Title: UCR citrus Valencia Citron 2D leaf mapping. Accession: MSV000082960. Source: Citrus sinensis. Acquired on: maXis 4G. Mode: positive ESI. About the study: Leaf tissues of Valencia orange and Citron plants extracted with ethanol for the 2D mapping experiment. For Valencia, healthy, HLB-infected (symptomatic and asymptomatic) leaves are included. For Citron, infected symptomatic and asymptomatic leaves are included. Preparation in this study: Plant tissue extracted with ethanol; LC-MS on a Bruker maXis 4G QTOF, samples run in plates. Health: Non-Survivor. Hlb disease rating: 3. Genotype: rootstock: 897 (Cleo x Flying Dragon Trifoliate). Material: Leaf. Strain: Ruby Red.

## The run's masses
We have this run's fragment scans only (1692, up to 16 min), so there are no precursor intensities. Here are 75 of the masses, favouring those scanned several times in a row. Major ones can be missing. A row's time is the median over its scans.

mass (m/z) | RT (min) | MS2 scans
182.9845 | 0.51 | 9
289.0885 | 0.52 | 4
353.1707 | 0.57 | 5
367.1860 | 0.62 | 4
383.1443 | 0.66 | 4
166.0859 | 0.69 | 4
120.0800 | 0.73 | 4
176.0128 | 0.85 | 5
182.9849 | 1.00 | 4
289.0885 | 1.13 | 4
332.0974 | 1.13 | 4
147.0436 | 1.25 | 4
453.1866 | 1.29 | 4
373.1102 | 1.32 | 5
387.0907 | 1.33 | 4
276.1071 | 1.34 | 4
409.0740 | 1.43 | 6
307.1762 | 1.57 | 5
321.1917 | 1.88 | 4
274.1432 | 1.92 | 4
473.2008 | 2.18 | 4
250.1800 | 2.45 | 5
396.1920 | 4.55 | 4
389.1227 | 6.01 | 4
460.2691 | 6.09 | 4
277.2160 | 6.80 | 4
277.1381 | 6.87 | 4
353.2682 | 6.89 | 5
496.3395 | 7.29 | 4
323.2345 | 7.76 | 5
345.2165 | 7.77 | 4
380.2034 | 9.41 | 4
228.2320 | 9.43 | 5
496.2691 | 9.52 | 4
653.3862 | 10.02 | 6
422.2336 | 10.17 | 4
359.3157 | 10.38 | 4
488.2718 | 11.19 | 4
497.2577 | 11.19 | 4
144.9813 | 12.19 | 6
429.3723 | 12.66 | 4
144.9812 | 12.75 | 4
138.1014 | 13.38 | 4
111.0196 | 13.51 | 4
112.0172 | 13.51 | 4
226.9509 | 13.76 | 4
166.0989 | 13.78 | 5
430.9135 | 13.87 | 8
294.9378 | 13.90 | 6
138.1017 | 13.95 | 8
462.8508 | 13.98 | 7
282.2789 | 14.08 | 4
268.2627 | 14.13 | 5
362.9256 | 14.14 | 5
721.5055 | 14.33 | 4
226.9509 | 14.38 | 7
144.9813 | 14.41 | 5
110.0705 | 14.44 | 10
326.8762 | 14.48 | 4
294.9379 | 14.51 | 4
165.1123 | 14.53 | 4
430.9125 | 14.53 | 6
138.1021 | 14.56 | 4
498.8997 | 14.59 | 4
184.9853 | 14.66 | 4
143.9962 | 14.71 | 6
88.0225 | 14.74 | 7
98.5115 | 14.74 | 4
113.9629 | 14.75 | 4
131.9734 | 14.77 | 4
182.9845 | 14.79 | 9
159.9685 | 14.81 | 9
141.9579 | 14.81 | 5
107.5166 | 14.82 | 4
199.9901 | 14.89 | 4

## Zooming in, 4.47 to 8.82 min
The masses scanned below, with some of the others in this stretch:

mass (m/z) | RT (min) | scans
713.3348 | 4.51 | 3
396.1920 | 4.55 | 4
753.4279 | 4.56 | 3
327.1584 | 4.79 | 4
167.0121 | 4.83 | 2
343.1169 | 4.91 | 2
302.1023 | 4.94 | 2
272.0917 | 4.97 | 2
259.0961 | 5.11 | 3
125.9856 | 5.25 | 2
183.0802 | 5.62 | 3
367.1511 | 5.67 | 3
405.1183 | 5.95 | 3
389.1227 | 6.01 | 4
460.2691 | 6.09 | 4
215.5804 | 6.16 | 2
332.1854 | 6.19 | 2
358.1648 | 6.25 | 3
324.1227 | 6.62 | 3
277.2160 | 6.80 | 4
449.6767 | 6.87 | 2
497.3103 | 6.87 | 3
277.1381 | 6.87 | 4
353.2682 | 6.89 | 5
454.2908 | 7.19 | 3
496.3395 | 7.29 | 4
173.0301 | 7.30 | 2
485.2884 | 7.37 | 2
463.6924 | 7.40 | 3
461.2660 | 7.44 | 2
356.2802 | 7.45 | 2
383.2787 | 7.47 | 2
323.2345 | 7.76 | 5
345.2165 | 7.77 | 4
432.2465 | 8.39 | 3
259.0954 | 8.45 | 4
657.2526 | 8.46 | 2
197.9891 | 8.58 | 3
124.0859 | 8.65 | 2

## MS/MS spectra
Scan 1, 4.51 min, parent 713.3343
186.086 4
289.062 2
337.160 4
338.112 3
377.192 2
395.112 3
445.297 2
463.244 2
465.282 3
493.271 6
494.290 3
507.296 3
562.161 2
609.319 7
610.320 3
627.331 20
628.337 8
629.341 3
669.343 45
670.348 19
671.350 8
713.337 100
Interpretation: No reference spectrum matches. Formula: undetermined. Mass differences fit CO2 to 669.343, C3H2O3 to 627.331.

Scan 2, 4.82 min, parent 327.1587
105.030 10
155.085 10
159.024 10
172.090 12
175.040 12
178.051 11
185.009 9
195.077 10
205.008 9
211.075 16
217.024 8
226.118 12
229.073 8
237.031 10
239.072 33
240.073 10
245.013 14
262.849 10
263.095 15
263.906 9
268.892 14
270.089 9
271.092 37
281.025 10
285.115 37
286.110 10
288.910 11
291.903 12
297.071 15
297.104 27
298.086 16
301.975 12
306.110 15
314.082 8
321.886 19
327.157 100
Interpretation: Tentative composition C20H23O4+. Much of the strong signal is not assigned to this ion.

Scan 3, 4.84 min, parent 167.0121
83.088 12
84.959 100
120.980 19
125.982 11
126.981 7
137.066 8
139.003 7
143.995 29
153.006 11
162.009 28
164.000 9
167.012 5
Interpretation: Reads as inorganic or metal-containing ion.

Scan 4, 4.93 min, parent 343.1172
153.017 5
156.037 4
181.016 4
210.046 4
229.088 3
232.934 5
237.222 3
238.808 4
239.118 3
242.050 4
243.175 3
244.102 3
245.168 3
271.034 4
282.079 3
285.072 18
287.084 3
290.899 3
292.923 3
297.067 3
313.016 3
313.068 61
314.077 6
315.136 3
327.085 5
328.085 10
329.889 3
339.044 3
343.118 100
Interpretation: Likely formula C19H18O6 ([M+H]+, ion C19H19O6+).
Peaks: 153.017 = C7H5O4+ | 229.088 = C14H13O3+ | 313.068 = C17H13O6+ | 327.085 = C18H15O6+ | 343.118 = C19H19O6+ (precursor)

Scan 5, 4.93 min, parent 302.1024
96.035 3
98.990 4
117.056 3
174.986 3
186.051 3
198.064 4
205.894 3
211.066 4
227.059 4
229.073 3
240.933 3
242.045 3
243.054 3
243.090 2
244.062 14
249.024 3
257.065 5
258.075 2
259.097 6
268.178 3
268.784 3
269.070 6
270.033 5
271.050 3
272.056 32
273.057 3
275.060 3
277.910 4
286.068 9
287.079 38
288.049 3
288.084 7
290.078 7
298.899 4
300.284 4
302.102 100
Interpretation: Likely formula C16H15NO5 ([M+H]+, ion C16H16NO5+).
Peaks: 242.045 = C13H8NO4+ | 244.062 = C13H10NO4+ | 258.075 = C14H12NO4+ | 259.097 = C15H15O4+ | 272.056 = C14H10NO5+ | 302.102 = C16H16NO5+ (precursor)
Chance of each structure for C16H15NO5 [M+H]+: Citrusinine I, COc1cc(O)c2c(=O)c3cccc(O)c3n(C)c2c1OC (24%) | Citpressine I, COc1cc(O)c2c(=O)c3ccc(O)c(OC)c3n(C)c2c1 (14%) | 3-hydroxy-1,5,6-trimethoxy-10H-acridin-9-one, COc1ccc2c(=O)c3c(OC)cc(O)cc3[nH]c2c1OC (8%) | 1,5-dihydroxy-2,3-dimethoxy-10-methyl-9-acridone, COc1cc2c(c(O)c1OC)c(=O)c1cccc(O)c1n2C (5%) | 3,5-dihydroxy-1,4-dimethoxy-10-methylacridin-9-one, COc1cc(O)c(OC)c2c1c(=O)c1cccc(O)c1n2C (4%) | other (45%)

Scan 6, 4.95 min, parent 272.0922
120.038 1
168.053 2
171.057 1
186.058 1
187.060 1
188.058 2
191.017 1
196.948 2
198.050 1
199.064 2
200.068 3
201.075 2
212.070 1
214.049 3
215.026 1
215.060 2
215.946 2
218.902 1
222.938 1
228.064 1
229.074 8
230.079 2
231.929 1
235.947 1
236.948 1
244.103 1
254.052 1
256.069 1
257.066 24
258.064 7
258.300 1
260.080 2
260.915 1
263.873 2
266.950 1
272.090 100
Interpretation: Tentative composition C15H14NO4+.
Peaks: 212.070 = C13H10NO2+ | 214.049 = C12H8NO3+ | 228.064 = C13H10NO3+ | 272.090 = C15H14NO4+ (precursor)

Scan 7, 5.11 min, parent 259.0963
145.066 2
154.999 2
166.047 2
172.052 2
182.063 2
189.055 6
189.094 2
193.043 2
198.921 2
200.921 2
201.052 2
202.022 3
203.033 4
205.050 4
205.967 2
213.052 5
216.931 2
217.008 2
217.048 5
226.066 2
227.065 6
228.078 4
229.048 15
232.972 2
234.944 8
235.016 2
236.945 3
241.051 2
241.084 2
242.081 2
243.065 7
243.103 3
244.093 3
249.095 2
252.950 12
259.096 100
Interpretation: The ion is C15H15O4+.

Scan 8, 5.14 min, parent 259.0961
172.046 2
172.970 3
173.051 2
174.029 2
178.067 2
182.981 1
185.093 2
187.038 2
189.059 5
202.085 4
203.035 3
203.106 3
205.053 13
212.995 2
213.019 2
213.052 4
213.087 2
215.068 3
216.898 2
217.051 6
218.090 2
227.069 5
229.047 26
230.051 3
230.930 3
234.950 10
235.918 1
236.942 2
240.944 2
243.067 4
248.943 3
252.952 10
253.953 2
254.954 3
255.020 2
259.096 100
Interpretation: The ion is C15H15O4+.

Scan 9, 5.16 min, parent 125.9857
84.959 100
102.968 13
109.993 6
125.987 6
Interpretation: Probably not a sample metabolite as such: calcium adduct ion, CaC3H4NO2+.

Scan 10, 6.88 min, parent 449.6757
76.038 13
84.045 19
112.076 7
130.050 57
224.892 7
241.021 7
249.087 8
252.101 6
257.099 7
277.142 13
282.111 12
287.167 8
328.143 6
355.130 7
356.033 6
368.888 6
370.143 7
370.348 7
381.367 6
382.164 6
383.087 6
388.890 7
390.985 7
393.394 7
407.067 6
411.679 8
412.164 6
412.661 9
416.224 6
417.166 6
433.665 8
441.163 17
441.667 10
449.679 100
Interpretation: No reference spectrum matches. Formula: undetermined. Small ions: 130.050 C5H8NO3+, 84.045 C4H6NO+. Possible markers: 84.045 (glutamate or glutamine fragment).

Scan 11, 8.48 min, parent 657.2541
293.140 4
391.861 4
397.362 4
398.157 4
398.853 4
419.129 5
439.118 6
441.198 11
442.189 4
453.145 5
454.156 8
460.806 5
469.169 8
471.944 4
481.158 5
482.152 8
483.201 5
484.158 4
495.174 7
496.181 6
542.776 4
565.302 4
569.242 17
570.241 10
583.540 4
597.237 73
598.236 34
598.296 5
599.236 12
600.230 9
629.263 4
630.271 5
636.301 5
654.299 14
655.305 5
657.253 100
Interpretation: Tentative composition C35H37N4O9+. Another ion of the same compound would help confirm this.
Peaks: 419.129 = C28H19O4+ | 439.118 = C27H19O6+ | 469.169 = C23H25N4O7+ | 482.152 = C24H24N3O8+ | 569.242 = C32H33N4O6+ | 597.237 = C33H33N4O7+ | 599.236 = C34H35N2O8+ | 600.230 = C33H34N3O8+ | 629.263 = C34H37N4O8+ | 657.253 = C35H37N4O9+ (precursor)

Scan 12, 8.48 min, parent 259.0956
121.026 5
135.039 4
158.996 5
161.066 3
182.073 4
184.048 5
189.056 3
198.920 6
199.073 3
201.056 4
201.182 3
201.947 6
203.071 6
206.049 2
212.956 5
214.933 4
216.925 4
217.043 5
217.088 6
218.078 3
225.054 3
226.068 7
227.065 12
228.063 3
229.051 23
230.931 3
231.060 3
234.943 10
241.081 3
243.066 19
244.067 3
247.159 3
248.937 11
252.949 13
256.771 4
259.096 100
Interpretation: Tentative composition C15H15O4+.

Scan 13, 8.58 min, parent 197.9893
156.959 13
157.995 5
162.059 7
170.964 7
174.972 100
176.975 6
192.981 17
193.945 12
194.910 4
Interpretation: Reads as inorganic or metal-containing ion.

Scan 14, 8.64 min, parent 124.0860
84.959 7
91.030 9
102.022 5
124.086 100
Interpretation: The ion is C6H10N3+. This scan alone may not settle the call.

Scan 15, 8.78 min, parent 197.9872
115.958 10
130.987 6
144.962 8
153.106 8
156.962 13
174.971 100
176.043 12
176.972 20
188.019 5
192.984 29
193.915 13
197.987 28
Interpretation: Reads as inorganic or metal-containing ion.

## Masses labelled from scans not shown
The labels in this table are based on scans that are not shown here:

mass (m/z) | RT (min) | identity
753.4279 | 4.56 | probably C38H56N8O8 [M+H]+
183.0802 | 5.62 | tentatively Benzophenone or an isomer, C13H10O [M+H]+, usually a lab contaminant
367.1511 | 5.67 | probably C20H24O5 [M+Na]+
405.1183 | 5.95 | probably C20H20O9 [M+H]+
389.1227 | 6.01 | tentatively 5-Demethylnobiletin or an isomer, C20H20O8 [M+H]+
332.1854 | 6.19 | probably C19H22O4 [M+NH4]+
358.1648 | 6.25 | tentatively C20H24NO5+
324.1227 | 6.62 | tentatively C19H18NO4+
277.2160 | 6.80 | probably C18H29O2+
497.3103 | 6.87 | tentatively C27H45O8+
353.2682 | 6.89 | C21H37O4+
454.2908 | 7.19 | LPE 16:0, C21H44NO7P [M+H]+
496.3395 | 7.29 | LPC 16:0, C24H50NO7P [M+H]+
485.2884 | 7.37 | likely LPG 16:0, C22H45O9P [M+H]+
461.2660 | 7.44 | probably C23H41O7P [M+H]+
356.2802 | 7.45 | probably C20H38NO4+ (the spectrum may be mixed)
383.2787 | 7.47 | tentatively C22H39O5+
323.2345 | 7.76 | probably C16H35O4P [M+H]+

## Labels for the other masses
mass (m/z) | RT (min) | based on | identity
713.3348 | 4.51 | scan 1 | not assigned
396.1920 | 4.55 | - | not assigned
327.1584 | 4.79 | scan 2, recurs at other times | tentatively C20H23O4+ (the spectrum may be mixed) (perhaps background, or a peak's tail)
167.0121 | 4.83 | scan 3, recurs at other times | probably an inorganic or metal-containing ion (perhaps background, or a peak's tail)
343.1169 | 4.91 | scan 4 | probably C19H18O6 [M+H]+
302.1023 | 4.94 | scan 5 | probably C16H15NO5 [M+H]+
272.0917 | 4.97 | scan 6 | tentatively C15H14NO4+
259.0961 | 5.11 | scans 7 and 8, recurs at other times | probably C15H15O4+ (perhaps background, or a peak's tail)
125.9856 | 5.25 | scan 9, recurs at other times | probably a calcium adduct ion (perhaps background, or a peak's tail)
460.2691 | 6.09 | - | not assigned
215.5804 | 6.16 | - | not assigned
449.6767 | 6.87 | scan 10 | not assigned
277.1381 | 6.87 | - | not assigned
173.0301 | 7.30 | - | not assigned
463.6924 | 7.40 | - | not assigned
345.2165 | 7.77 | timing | probably [M+Na]+ of the molecule that gives 323.2345 (C16H35O4P)
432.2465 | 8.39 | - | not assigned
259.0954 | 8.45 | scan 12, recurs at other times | tentatively C15H15O4+ (perhaps background, or a peak's tail)
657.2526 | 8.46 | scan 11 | tentatively C35H37N4O9+
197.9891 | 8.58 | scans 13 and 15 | probably an inorganic or metal-containing ion
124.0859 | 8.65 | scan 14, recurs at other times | probably C6H10N3+ (perhaps background, or a peak's tail)

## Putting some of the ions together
- At 7.76 min, 2 masses probably come from one molecule, C16H35O4P: 323.2345 [M+H]+ and 345.2165 [M+Na]+.